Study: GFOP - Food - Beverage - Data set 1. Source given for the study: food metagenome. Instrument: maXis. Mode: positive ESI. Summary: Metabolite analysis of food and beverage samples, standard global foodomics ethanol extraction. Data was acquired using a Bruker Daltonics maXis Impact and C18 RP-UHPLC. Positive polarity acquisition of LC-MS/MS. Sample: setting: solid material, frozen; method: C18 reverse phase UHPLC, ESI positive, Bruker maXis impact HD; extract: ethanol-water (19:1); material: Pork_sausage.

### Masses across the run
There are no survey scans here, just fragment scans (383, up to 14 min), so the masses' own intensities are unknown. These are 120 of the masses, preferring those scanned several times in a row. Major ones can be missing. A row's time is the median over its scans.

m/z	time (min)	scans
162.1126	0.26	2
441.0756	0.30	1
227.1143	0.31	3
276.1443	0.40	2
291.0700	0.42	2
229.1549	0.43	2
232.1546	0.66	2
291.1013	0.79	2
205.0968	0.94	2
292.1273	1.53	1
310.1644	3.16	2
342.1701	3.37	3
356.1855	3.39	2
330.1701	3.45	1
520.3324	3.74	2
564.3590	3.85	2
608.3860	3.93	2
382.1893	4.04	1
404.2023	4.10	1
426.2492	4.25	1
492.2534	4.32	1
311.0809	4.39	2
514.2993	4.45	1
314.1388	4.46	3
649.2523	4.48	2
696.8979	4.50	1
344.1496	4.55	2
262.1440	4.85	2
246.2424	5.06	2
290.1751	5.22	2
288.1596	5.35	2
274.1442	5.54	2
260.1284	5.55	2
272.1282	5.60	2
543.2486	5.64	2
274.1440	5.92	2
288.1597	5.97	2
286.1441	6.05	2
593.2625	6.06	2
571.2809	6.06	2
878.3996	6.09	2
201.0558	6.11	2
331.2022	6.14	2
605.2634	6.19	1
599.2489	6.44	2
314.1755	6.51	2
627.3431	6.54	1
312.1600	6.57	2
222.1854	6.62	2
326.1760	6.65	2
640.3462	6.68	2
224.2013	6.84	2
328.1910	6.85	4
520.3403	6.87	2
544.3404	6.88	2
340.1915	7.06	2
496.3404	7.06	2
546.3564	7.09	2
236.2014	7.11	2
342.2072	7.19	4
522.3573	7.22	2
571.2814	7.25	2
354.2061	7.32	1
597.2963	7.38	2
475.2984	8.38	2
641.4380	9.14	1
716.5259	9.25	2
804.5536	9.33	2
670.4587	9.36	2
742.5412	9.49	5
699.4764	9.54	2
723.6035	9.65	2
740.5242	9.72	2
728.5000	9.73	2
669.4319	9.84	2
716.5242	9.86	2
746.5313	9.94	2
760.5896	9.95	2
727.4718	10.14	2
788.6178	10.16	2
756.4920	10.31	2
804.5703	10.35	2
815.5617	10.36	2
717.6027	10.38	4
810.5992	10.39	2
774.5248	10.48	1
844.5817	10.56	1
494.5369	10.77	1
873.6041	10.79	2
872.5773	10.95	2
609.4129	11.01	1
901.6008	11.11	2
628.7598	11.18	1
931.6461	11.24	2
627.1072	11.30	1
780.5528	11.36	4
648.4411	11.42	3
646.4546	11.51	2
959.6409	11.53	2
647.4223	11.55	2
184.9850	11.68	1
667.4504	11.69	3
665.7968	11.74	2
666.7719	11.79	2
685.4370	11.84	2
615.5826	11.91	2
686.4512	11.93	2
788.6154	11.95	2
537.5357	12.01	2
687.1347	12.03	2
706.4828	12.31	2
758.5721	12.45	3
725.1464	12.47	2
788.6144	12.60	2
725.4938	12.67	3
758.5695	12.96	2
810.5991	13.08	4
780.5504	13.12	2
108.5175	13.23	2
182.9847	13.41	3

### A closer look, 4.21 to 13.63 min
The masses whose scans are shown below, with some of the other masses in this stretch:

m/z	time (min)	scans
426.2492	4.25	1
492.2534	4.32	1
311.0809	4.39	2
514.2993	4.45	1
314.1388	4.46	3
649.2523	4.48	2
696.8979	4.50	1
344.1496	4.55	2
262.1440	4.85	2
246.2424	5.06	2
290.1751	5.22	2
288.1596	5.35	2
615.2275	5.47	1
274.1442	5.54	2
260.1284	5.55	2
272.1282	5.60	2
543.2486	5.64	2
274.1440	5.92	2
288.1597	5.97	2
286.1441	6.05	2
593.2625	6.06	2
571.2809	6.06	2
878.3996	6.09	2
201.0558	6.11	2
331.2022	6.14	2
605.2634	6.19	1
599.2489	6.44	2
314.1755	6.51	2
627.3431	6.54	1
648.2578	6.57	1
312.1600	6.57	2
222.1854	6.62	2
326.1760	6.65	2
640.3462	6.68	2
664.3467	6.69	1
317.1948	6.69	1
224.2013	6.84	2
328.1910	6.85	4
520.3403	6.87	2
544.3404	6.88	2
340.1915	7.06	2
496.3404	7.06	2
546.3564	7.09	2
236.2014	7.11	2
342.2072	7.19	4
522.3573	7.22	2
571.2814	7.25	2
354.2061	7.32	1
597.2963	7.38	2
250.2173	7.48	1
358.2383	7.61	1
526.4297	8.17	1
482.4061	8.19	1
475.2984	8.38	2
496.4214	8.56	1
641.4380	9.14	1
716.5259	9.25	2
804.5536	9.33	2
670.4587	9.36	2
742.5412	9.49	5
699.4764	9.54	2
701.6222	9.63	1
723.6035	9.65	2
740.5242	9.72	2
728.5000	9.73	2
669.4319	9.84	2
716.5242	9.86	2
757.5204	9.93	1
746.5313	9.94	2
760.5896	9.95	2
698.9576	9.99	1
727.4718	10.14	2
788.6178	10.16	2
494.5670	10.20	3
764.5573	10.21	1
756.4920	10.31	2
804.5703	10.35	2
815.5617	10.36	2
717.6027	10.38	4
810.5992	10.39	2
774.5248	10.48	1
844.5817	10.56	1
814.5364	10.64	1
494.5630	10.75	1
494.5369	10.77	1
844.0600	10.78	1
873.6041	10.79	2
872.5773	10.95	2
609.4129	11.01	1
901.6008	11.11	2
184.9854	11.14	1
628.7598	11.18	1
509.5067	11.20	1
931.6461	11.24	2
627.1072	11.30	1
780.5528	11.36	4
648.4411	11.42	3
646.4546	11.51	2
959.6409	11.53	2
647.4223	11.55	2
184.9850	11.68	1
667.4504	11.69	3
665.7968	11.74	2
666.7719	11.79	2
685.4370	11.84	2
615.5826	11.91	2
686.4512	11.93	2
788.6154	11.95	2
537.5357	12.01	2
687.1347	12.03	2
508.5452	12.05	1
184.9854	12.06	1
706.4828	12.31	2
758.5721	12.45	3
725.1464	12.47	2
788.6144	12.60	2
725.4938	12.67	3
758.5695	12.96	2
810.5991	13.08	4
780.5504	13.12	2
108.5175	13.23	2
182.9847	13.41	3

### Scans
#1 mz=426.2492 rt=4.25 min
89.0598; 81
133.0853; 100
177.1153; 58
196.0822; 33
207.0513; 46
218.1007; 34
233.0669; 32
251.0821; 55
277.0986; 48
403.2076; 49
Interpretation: By mass alone: 89.0598 C4H9O2+. No confident formula. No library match.

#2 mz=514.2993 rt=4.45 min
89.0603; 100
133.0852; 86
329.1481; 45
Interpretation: Ion formula probably C27H46NO6S+. The selected precursor is its M+2 isotope peak.

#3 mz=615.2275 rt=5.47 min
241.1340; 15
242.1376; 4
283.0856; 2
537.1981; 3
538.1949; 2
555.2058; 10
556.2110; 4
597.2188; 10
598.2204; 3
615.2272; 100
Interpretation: Likely formula C33H34N4O6S ([M+H]+, ion C33H35N4O6S+). Class: Tetrapyrroles and derivatives.
Chance of each structure for C33H34N4O6S [M+H]+:
C=CC1=C(C)C(=Cc2[nH]c(C=c3[nH]c(=CC4=NC(=O)C(C)=C4C4CS4)c(C)c3CCC(=O)O)c(CCC(=O)O)c2C)NC1=O (in silico) 5%
C=CC1=C(C)C(C=c2[nH]c(=Cc3[nH]c(C=c4[nH]c(O)c(C)c4=CC=S)c(C)c3CCC(=O)O)c(CCC(=O)O)c2C)=NC1=O 5%
something else 90%
Peak assignments:
615.2272 = precursor
597.2188 = C33H33N4O5S+ loss of H2O
555.2058 = C31H31N4O4S+ loss of C2H4O2
538.1949 = C31H28N3O6+ loss of C2H7NS
537.1981 = C31H29N4O3S+ loss of C2H6O3

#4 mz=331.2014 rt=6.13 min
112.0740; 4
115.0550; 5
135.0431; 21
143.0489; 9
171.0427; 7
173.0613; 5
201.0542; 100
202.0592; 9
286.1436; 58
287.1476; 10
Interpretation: Neutral losses: C2H7N to 286.1436. By mass alone: 115.0550 C9H7+. Formula candidates: C19H27N2O3+ 0.36. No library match.

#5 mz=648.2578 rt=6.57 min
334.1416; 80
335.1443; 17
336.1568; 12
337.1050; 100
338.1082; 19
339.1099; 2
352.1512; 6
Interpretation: Formula candidates: C32H43NO11P+ 0.10; C37H39NNaO8+ 0.10. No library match.

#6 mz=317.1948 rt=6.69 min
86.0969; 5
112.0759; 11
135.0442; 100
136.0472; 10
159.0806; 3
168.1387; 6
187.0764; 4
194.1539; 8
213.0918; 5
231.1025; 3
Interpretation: [M+H]+ of C19H25NO3; best candidate, uncertain: piperettine, O=C(CCCCC=Cc1ccc2c(c1)OCO2)N1CCCCC1. The selected precursor is its M+1 isotope peak.

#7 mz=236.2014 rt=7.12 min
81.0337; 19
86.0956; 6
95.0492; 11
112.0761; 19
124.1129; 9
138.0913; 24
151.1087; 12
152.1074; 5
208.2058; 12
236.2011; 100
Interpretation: Likely the lipid FA 10:2 amide of piperidine (C15H25NO, [M+H]+).
Peak assignments:
236.2011 = precursor
208.2058 = C14H26N+ loss of CO
152.1074 = C9H14NO+ loss of C6H12
138.0913 = C8H12NO+ loss of C7H14
124.1129 = C8H14N+ loss of C7H12O
112.0761 = C6H10NO+ loss of C9H16
95.0492 = C6H7O+ loss of C9H19N
86.0956 = C5H12N+ loss of C10H14O
81.0337 = C5H5O+ loss of C10H21N

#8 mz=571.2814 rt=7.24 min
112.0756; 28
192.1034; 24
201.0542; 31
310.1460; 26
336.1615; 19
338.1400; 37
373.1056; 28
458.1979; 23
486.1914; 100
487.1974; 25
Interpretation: [M+H]+ of C34H38N2O6; a weak lead is O=C(C1C=CC(c2ccc3c(c2)OCO3)C(C=Cc2ccc3c(c2)OCO3)C1C(=O)N1CCCCC1)N1CCCCC1 or something close to it. Class: Benzodioxoles.
Chance of each structure for C34H38N2O6 [M+H]+:
O=C(C1C=CC(c2ccc3c(c2)OCO3)C(C=Cc2ccc3c(c2)OCO3)C1C(=O)N1CCCCC1)N1CCCCC1 29%
O=C(C1C=CC(c2ccc3c(c2)OCO3)C(C(=O)N2CCCCC2)C1C=Cc1ccc2c(c1)OCO2)N1CCCCC1 13%
Pipercyclobutanamide A(rel), O=C(C=CC1C(C=Cc2ccc3c(c2)OCO3)C(C(=O)N2CCCCC2)C1c1ccc2c(c1)OCO2)N1CCCCC1 5%
O=C(C=CC1C(c2ccc3c(c2)OCO3)C=CC(C(=O)N2CCCCC2)C1c1ccc2c(c1)OCO2)N1CCCCC1 5%
O=C(C1C(C=Cc2ccc3c(c2)OCO3)C(C=Cc2ccc3c(c2)OCO3)C1C(=O)N1CCCCC1)N1CCCCC1 3%
something else 45%
Peak assignments:
486.1914 = C29H28NO6+ loss of C5H11N
458.1979 = C28H28NO5+ loss of C6H11NO
373.1056 = C23H17O5+ loss of C11H22N2O
338.1400 = C20H20NO4+
336.1615 = C24H20N2+•
310.1460 = C22H18N2+•
201.0542 = C12H9O3+
112.0756 = C6H10NO+

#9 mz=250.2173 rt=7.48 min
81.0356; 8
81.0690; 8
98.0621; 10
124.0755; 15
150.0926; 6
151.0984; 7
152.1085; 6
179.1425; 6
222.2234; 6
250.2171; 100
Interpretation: The ion is C16H28NO+. This scan alone may not settle the call.

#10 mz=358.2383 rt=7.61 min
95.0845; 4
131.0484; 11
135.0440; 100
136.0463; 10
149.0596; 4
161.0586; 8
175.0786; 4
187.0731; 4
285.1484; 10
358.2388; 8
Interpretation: Ion formula probably C22H32NO3+. This ion alone may not settle the call.
Peak assignments:
358.2388 = precursor
285.1484 = C18H21O3+ loss of C4H11N
135.0440 = C8H7O2+
131.0484 = C9H7O+

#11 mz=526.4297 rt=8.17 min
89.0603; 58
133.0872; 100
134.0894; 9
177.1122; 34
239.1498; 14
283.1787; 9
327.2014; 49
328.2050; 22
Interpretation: Likely formula C27H56O8 ([M+NH4]+, ion C27H60NO8+). Class: Organooxygen compounds.
Chance of each structure for C27H56O8 [M+NH4]+:
CCCCCCCCCCCCCOCCOCCOCCOCCOCCOCCOCCO 19%
CCCCCCCCCCCC(C)OCCOCCOCCOCCOCCOCCOCCO (in silico) 10%
something else 71%
Peak assignments:
327.2014 = C14H31O8+ loss of C13H29N
239.1498 = C10H23O6+

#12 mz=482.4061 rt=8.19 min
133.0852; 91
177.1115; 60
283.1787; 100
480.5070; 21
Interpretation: Likely formula C25H52O7 ([M+NH4]+, ion C25H56NO7+). Class: Organooxygen compounds.
Chance of each structure for C25H52O7 [M+NH4]+:
CCCCCCCCCCCCCOCCOCCOCCOCCOCCOCCO 24%
CCCCCCCCCCCC(C)OCCOCCOCCOCCOCCOCCO (in silico) 8%
something else 68%

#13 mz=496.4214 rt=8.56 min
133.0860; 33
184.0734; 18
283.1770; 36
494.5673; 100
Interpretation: Ion formula probably C26H58NO7+.

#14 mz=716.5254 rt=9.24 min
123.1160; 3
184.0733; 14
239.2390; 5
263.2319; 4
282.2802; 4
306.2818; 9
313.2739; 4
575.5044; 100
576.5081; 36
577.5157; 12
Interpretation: The ion is C39H75NO8P+. Class: Glycerophospholipids. This scan alone may not settle the call.
Peak assignments:
575.5044 = C37H67O4+ loss of C2H8NO4P
313.2739 = C19H37O3+
282.2802 = C18H36NO+
184.0733 = C5H15NO4P+

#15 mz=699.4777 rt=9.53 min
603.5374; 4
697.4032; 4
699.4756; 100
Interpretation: Ion formula probably C39H70O8P+. The selected precursor is its M+2 isotope peak.

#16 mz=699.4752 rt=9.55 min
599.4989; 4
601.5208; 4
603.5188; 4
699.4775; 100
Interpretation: Ion formula probably C39H70O8P+. The selected precursor is its M+2 isotope peak.

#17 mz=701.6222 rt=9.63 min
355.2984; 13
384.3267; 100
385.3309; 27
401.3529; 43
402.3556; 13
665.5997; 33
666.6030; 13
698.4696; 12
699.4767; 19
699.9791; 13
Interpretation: Ion formula probably C44H81N2O4+. Class: Fatty Acyls.
Chance of each structure for C44H80N2O4 [M+H]+:
CCCCCCC(O)CCCCCCCCCCC(=O)NCc1cccc(CNC(=O)CCCCCCCCCCC(O)CCCCCC)c1 28%
CCCCCCC(O)CCCCCCCCCCC(=O)NCc1ccc(CNC(=O)CCCCCCCCCCC(O)CCCCCC)cc1 17%
CCCCCCCC(O)CCCCCCCCCC(=O)NCc1cccc(CNC(=O)CCCCCCCCCC(O)CCCCCCC)c1 3%
something else 52%
Peak assignments:
665.5997 = C44H77N2O2+ loss of 2 H2O
401.3529 = C26H45N2O+
384.3267 = C26H42NO+
355.2984 = C25H39O+

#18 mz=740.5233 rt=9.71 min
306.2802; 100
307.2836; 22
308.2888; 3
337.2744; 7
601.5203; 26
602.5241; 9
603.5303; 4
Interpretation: [M+H]+ of C41H74NO8P; a weak lead is LNAPE 18:2/N-18:2, CCCCCC=CCC=CCCCCCCCC(=O)NCCOP(=O)(O)OCC(O)COC(=O)CCCCCCCC=CCC=CCCCCC or something close to it. Class: Glycerophospholipids.
Peak assignments:
601.5203 = C39H69O4+ loss of C2H6NO4P
337.2744 = C21H37O3+
306.2802 = C20H36NO+

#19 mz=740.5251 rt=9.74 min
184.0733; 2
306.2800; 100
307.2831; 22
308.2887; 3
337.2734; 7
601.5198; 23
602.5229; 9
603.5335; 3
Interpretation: Likely LNAPE 18:2/N-18:2, CCCCCC=CCC=CCCCCCCCC(=O)NCCOP(=O)(O)OCC(O)COC(=O)CCCCCCCC=CCC=CCCCCC or a close isomer (C41H74NO8P, [M+H]+). Class: Glycerophospholipids.
Peak assignments:
601.5198 = C39H69O4+ loss of C2H6NO4P
337.2734 = C21H37O3+
306.2800 = C20H36NO+

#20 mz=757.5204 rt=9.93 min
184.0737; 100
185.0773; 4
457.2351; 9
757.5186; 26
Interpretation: Ion formula probably C41H75NO9P+. Class: Glycerophospholipids. The selected precursor is its M+1 isotope peak.

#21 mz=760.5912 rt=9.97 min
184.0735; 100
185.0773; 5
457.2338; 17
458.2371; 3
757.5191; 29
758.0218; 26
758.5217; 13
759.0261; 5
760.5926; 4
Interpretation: Ion formula probably C42H83NO8P+. Class: Glycerophospholipids.
Peak assignments:
760.5926 = precursor
184.0735 = C5H15NO4P+

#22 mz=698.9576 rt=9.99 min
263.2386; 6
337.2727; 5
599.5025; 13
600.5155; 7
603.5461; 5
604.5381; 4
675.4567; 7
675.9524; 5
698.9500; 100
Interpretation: Reads as inorganic or metal-containing ion.

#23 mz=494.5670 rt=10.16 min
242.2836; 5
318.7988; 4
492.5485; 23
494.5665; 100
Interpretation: The ion is C34H72N+.

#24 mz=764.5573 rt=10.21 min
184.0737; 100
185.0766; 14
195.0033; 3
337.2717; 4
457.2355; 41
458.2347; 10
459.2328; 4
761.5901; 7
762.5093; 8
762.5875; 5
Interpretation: Ion formula probably C42H80NNaO7P+.
Peak assignments:
457.2355 = C23H38O7P+

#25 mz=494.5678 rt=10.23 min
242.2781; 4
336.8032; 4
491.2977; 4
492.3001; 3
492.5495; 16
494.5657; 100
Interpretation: Ion formula probably C34H72N+.

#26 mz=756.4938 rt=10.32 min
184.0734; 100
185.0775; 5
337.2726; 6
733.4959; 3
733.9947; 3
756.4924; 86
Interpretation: A weak lead: PC 36:8, C44H72NO8P, [M+H-H2O]+. This scan alone may not settle the call.
Peak assignments:
756.4924 = precursor
337.2726 = C21H37O3+
184.0734 = C5H15NO4P+

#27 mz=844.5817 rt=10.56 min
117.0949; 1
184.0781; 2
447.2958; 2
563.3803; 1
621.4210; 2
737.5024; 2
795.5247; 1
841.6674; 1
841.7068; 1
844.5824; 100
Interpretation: Ion formula probably C49H83NO8P+. This scan alone may not settle the call.

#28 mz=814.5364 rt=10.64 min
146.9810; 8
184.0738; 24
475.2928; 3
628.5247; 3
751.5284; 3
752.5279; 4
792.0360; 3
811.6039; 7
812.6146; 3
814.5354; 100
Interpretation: Ion formula probably C47H77NO8P+. This scan alone may not settle the call.

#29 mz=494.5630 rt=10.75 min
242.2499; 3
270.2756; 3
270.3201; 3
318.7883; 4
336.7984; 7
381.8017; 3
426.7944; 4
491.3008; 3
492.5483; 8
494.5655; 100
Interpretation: Reads as inorganic or metal-containing ion.

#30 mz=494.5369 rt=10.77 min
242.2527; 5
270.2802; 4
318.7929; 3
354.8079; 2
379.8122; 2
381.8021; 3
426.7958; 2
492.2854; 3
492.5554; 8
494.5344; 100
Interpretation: Reads as inorganic or metal-containing ion.

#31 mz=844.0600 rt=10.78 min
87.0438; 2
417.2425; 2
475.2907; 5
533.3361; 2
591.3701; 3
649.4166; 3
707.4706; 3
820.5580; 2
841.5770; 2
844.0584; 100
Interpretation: By mass alone: 87.0438 C4H7O2+. No confident formula. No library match.

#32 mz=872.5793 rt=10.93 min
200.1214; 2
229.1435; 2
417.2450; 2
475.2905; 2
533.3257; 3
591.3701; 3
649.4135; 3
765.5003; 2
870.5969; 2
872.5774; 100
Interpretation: Ion formula probably C50H83NO9P+. This scan alone may not settle the call.
Peak assignments:
872.5774 = precursor
649.4135 = C36H60NO7P+•
591.3701 = C37H51O6+
229.1435 = C12H21O4+

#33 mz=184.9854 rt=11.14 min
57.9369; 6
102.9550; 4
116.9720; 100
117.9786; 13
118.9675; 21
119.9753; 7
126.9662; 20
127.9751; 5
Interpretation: Reads as inorganic or metal-containing ion.

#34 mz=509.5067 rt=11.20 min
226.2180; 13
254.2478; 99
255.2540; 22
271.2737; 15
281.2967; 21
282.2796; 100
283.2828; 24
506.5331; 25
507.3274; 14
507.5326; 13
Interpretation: Formula candidates: C32H65N2O2+ 0.18. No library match.

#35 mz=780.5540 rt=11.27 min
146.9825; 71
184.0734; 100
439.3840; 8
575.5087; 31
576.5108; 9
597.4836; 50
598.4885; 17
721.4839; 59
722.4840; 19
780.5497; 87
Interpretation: Ion formula probably C42H80NNaO8P+. Class: Glycerophospholipids.
Peak assignments:
780.5497 = precursor
722.4840 = C39H72NaO8P+•
575.5087 = C40H65NO+•
146.9825 = C2H5NaO4P+

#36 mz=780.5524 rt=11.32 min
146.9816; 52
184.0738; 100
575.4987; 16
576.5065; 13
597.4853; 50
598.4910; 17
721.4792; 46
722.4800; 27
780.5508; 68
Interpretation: Ion formula probably C42H80NNaO8P+. Class: Glycerophospholipids.
Peak assignments:
780.5508 = precursor
721.4792 = C39H71NaO8P+ loss of C3H9N
575.4987 = C35H68NaO4+
146.9816 = C2H5NaO4P+

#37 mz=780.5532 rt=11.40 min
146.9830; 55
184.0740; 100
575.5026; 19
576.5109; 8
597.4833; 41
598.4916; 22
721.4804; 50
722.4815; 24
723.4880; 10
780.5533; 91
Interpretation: Ion formula probably C42H80NNaO8P+. Class: Glycerophospholipids.
Peak assignments:
780.5533 = precursor
721.4804 = C39H71NaO8P+ loss of C3H9N
598.4916 = C33H70NNaO4P+ loss of C9H10O4

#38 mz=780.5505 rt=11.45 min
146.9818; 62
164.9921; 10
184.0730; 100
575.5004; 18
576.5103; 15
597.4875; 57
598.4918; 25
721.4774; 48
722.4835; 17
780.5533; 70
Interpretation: Ion formula probably C42H80NNaO8P+. Class: Glycerophospholipids.
Peak assignments:
780.5533 = precursor
721.4774 = C39H71NaO8P+ loss of C3H9N
575.5004 = C35H68NaO4+
164.9921 = C2H7NaO5P+
146.9818 = C2H5NaO4P+

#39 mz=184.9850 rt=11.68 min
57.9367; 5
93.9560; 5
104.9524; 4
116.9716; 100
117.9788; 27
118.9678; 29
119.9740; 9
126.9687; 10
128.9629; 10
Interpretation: Reads as inorganic or metal-containing ion.

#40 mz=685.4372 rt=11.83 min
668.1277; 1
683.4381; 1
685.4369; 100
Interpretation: The ion is C42H63NaO4P+. This ion alone may not settle the call.

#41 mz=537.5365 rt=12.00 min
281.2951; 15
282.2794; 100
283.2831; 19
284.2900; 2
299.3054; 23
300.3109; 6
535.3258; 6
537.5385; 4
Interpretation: [M+H]+ of C34H68N2O2; a weak lead is N-[2-(hexadecanoylamino)ethyl]hexadecanamide, CCCCCCCCCCCCCCCC(=O)NCCNC(=O)CCCCCCCCCCCCCCC or something close to it. Class: Fatty Acyls.
Peak assignments:
537.5385 = precursor
299.3054 = C18H39N2O+
282.2794 = C18H36NO+
281.2951 = C18H37N2+

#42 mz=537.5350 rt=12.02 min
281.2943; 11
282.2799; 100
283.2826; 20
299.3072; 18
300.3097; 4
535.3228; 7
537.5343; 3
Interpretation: [M+H]+ of C34H68N2O2; a weak lead is N-[2-(hexadecanoylamino)ethyl]hexadecanamide, CCCCCCCCCCCCCCCC(=O)NCCNC(=O)CCCCCCCCCCCCCCC or something close to it. Class: Fatty Acyls.
Peak assignments:
537.5343 = precursor
299.3072 = C18H39N2O+
282.2799 = C18H36NO+
281.2943 = C18H37N2+

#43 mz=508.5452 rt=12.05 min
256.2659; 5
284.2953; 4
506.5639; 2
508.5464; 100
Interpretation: Ion formula probably C34H70NO+. This scan alone may not settle the call.

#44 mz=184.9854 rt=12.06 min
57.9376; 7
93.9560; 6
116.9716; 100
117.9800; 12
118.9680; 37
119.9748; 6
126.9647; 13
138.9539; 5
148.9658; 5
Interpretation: Reads as inorganic or metal-containing ion.

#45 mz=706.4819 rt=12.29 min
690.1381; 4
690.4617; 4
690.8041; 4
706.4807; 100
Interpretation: Ion formula probably C37H71NO9P+. The selected precursor is its M+2 isotope peak.

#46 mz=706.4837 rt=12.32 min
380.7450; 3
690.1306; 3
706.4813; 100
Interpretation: Ion formula probably C37H71NO9P+. The selected precursor is its M+2 isotope peak.

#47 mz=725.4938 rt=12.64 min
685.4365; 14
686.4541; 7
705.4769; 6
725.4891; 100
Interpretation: Ion formula probably C39H73NaO8P+. The selected precursor is its M+2 isotope peak.

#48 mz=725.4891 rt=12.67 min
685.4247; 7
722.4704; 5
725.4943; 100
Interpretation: Ion formula probably C39H73NaO8P+. The selected precursor is its M+2 isotope peak.

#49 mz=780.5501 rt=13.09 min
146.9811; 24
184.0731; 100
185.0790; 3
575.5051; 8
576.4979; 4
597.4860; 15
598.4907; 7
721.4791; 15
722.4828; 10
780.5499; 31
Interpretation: Ion formula probably C42H80NNaO8P+. Class: Glycerophospholipids.
Peak assignments:
780.5499 = precursor
722.4828 = C39H72NaO8P+•
721.4791 = C39H71NaO8P+ loss of C3H9N
575.5051 = C37H67O4+
146.9811 = C2H5NaO4P+

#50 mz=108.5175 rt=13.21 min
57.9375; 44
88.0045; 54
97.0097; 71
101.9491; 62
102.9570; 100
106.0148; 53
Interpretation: Reads as inorganic or metal-containing ion. This scan alone may not settle the call.

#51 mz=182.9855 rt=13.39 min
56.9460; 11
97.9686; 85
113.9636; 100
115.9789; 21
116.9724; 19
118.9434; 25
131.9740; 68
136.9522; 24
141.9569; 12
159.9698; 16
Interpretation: Reads as inorganic or metal-containing ion.

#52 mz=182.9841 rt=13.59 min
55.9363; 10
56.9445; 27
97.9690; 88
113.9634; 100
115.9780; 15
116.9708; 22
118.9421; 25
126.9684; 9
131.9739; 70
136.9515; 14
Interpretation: Reads as inorganic or metal-containing ion.

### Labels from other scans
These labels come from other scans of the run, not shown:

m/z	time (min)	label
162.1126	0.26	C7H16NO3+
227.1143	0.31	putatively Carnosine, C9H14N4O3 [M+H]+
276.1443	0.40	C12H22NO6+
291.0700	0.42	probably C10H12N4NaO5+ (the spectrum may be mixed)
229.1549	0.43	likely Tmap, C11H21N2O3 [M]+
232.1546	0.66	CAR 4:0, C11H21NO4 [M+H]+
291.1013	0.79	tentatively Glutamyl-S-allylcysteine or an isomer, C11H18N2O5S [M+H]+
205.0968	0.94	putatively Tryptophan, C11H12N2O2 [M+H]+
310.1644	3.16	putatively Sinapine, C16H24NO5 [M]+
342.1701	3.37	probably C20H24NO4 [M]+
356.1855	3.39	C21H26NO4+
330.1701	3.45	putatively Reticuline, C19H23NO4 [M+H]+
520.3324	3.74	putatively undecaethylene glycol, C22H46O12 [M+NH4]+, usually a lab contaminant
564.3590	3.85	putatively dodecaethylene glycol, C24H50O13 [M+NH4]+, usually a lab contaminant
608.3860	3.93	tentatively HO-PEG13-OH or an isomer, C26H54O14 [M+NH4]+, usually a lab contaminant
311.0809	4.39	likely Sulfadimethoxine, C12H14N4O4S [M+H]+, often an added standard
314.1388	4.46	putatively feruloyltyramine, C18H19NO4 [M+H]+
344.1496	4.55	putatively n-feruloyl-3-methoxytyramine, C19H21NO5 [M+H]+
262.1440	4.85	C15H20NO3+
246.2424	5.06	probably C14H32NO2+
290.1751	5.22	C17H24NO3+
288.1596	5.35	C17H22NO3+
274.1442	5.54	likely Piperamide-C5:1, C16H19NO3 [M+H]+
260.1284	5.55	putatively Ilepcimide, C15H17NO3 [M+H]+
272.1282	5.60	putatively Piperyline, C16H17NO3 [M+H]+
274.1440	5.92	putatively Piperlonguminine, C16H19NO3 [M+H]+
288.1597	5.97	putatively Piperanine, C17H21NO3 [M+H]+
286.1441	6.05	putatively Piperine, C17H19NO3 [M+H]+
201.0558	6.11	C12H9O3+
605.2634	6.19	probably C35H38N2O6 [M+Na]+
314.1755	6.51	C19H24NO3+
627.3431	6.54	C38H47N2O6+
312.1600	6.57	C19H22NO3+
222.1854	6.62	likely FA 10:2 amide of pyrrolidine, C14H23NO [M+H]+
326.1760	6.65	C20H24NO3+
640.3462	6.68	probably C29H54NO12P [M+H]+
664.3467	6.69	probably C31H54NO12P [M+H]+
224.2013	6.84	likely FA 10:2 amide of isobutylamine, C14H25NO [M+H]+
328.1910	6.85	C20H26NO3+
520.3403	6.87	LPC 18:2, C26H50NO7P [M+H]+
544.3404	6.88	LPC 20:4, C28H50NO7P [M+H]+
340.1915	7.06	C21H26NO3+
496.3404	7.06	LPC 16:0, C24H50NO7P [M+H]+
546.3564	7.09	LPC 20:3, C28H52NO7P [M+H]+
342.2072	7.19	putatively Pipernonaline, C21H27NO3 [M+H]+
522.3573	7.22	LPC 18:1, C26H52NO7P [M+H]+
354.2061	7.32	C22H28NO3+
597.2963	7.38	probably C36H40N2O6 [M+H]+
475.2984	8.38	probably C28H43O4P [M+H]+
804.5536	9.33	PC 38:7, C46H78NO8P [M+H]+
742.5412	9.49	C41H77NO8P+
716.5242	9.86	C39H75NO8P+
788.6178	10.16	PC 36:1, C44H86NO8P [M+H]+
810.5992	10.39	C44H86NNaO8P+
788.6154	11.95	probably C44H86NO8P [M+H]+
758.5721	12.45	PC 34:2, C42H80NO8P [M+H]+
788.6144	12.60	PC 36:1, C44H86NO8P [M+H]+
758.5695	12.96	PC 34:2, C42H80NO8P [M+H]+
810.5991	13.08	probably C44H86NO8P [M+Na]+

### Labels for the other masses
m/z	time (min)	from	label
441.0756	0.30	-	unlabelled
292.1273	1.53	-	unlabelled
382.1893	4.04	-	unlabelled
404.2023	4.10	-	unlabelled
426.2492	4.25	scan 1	unlabelled
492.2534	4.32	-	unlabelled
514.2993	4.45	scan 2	perhaps an isotope peak of C27H46NO6S+
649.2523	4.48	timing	probably [2M+Na]+ of the molecule that gives 314.1388 (putatively feruloyltyramine)
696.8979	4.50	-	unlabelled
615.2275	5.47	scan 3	probably C33H34N4O6S [M+H]+
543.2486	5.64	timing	probably [2M+H]+ of the molecule that gives 272.1282 (putatively Piperyline)
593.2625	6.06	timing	probably [2M+Na]+ of the molecule that gives 286.1441 (putatively Piperine)
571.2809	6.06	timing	probably [2M+H]+ of the molecule that gives 286.1441 (putatively Piperine)
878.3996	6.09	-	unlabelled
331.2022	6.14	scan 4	unlabelled
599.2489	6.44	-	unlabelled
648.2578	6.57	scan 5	unlabelled
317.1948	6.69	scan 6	perhaps an isotope peak of C19H26NO3+
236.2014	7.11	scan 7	likely FA 10:2 amide of piperidine, C15H25NO [M+H]+
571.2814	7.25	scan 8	tentatively O=C(C1C=CC(c2ccc3c(c2)OCO3)C(C=Cc2ccc3c(c2)OCO3)C1C(=O)N1CCCCC1)N1CCCCC1 or an isomer, C34H38N2O6 [M+H]+
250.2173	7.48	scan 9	probably C16H28NO+
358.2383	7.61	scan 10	tentatively C22H32NO3+
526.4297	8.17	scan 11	probably C27H56O8 [M+NH4]+
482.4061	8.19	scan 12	probably C25H52O7 [M+NH4]+
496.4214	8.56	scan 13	tentatively C26H58NO7+
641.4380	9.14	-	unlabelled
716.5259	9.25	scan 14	probably C39H75NO8P+
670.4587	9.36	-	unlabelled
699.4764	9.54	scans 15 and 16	perhaps an isotope peak of C39H70O8P+
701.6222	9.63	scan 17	tentatively C44H81N2O4+
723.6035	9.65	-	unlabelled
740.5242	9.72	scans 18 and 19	likely LNAPE 18:2/N-18:2 or an isomer, C41H74NO8P [M+H]+
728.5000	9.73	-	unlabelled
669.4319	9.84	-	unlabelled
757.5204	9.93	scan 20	perhaps an isotope peak of C41H75NO9P+
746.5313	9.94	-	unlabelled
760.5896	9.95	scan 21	tentatively C42H83NO8P+
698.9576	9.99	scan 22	probably an inorganic or metal-containing ion
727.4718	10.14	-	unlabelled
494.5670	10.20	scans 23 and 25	probably C34H72N+
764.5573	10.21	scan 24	tentatively C42H80NNaO7P+
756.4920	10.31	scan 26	tentatively PC 36:8, C44H72NO8P [M+H-H2O]+
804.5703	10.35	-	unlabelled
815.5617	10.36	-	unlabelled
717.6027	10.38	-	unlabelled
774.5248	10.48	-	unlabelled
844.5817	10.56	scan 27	tentatively C49H83NO8P+
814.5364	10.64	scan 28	tentatively C47H77NO8P+
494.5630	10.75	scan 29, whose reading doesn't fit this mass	unlabelled
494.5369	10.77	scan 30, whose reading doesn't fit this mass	unlabelled
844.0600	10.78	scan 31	unlabelled
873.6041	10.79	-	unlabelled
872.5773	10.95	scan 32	tentatively C50H83NO9P+
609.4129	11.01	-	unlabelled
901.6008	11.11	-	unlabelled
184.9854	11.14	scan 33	probably an inorganic or metal-containing ion
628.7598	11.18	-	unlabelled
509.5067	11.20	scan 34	unlabelled
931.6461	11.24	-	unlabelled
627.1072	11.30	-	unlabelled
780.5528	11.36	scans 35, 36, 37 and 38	tentatively C42H80NNaO8P+
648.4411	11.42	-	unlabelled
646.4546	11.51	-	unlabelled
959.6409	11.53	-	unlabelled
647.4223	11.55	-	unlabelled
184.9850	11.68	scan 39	probably an inorganic or metal-containing ion
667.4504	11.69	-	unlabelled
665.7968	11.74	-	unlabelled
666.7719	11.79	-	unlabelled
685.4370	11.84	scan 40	probably C42H63NaO4P+
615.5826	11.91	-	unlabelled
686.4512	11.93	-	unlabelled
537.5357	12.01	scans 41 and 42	tentatively N-[2-(hexadecanoylamino)ethyl]hexadecanamide or an isomer, C34H68N2O2 [M+H]+, usually a lab contaminant
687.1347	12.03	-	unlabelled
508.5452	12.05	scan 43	tentatively C34H70NO+
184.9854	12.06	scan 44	probably an inorganic or metal-containing ion
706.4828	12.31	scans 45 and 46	perhaps an isotope peak of C37H71NO9P+
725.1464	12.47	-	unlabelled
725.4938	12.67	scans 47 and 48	perhaps an isotope peak of C39H73NaO8P+
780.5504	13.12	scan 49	tentatively C42H80NNaO8P+
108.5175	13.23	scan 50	probably an inorganic or metal-containing ion
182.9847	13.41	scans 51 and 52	probably an inorganic or metal-containing ion

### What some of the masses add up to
- At 4.46 min, 2 masses probably come from one molecule, putatively feruloyltyramine (C18H19NO4): 314.1388 [M+H]+ and 649.2523 [2M+Na]+.
- At 5.60 min, 2 masses probably come from one molecule, putatively Piperyline (C16H17NO3): 272.1282 [M+H]+ and 543.2486 [2M+H]+.
- At 6.05 min, 3 masses probably come from one molecule, putatively Piperine (C17H19NO3): 286.1441 [M+H]+, 571.2809 [2M+H]+ and 593.2625 [2M+Na]+.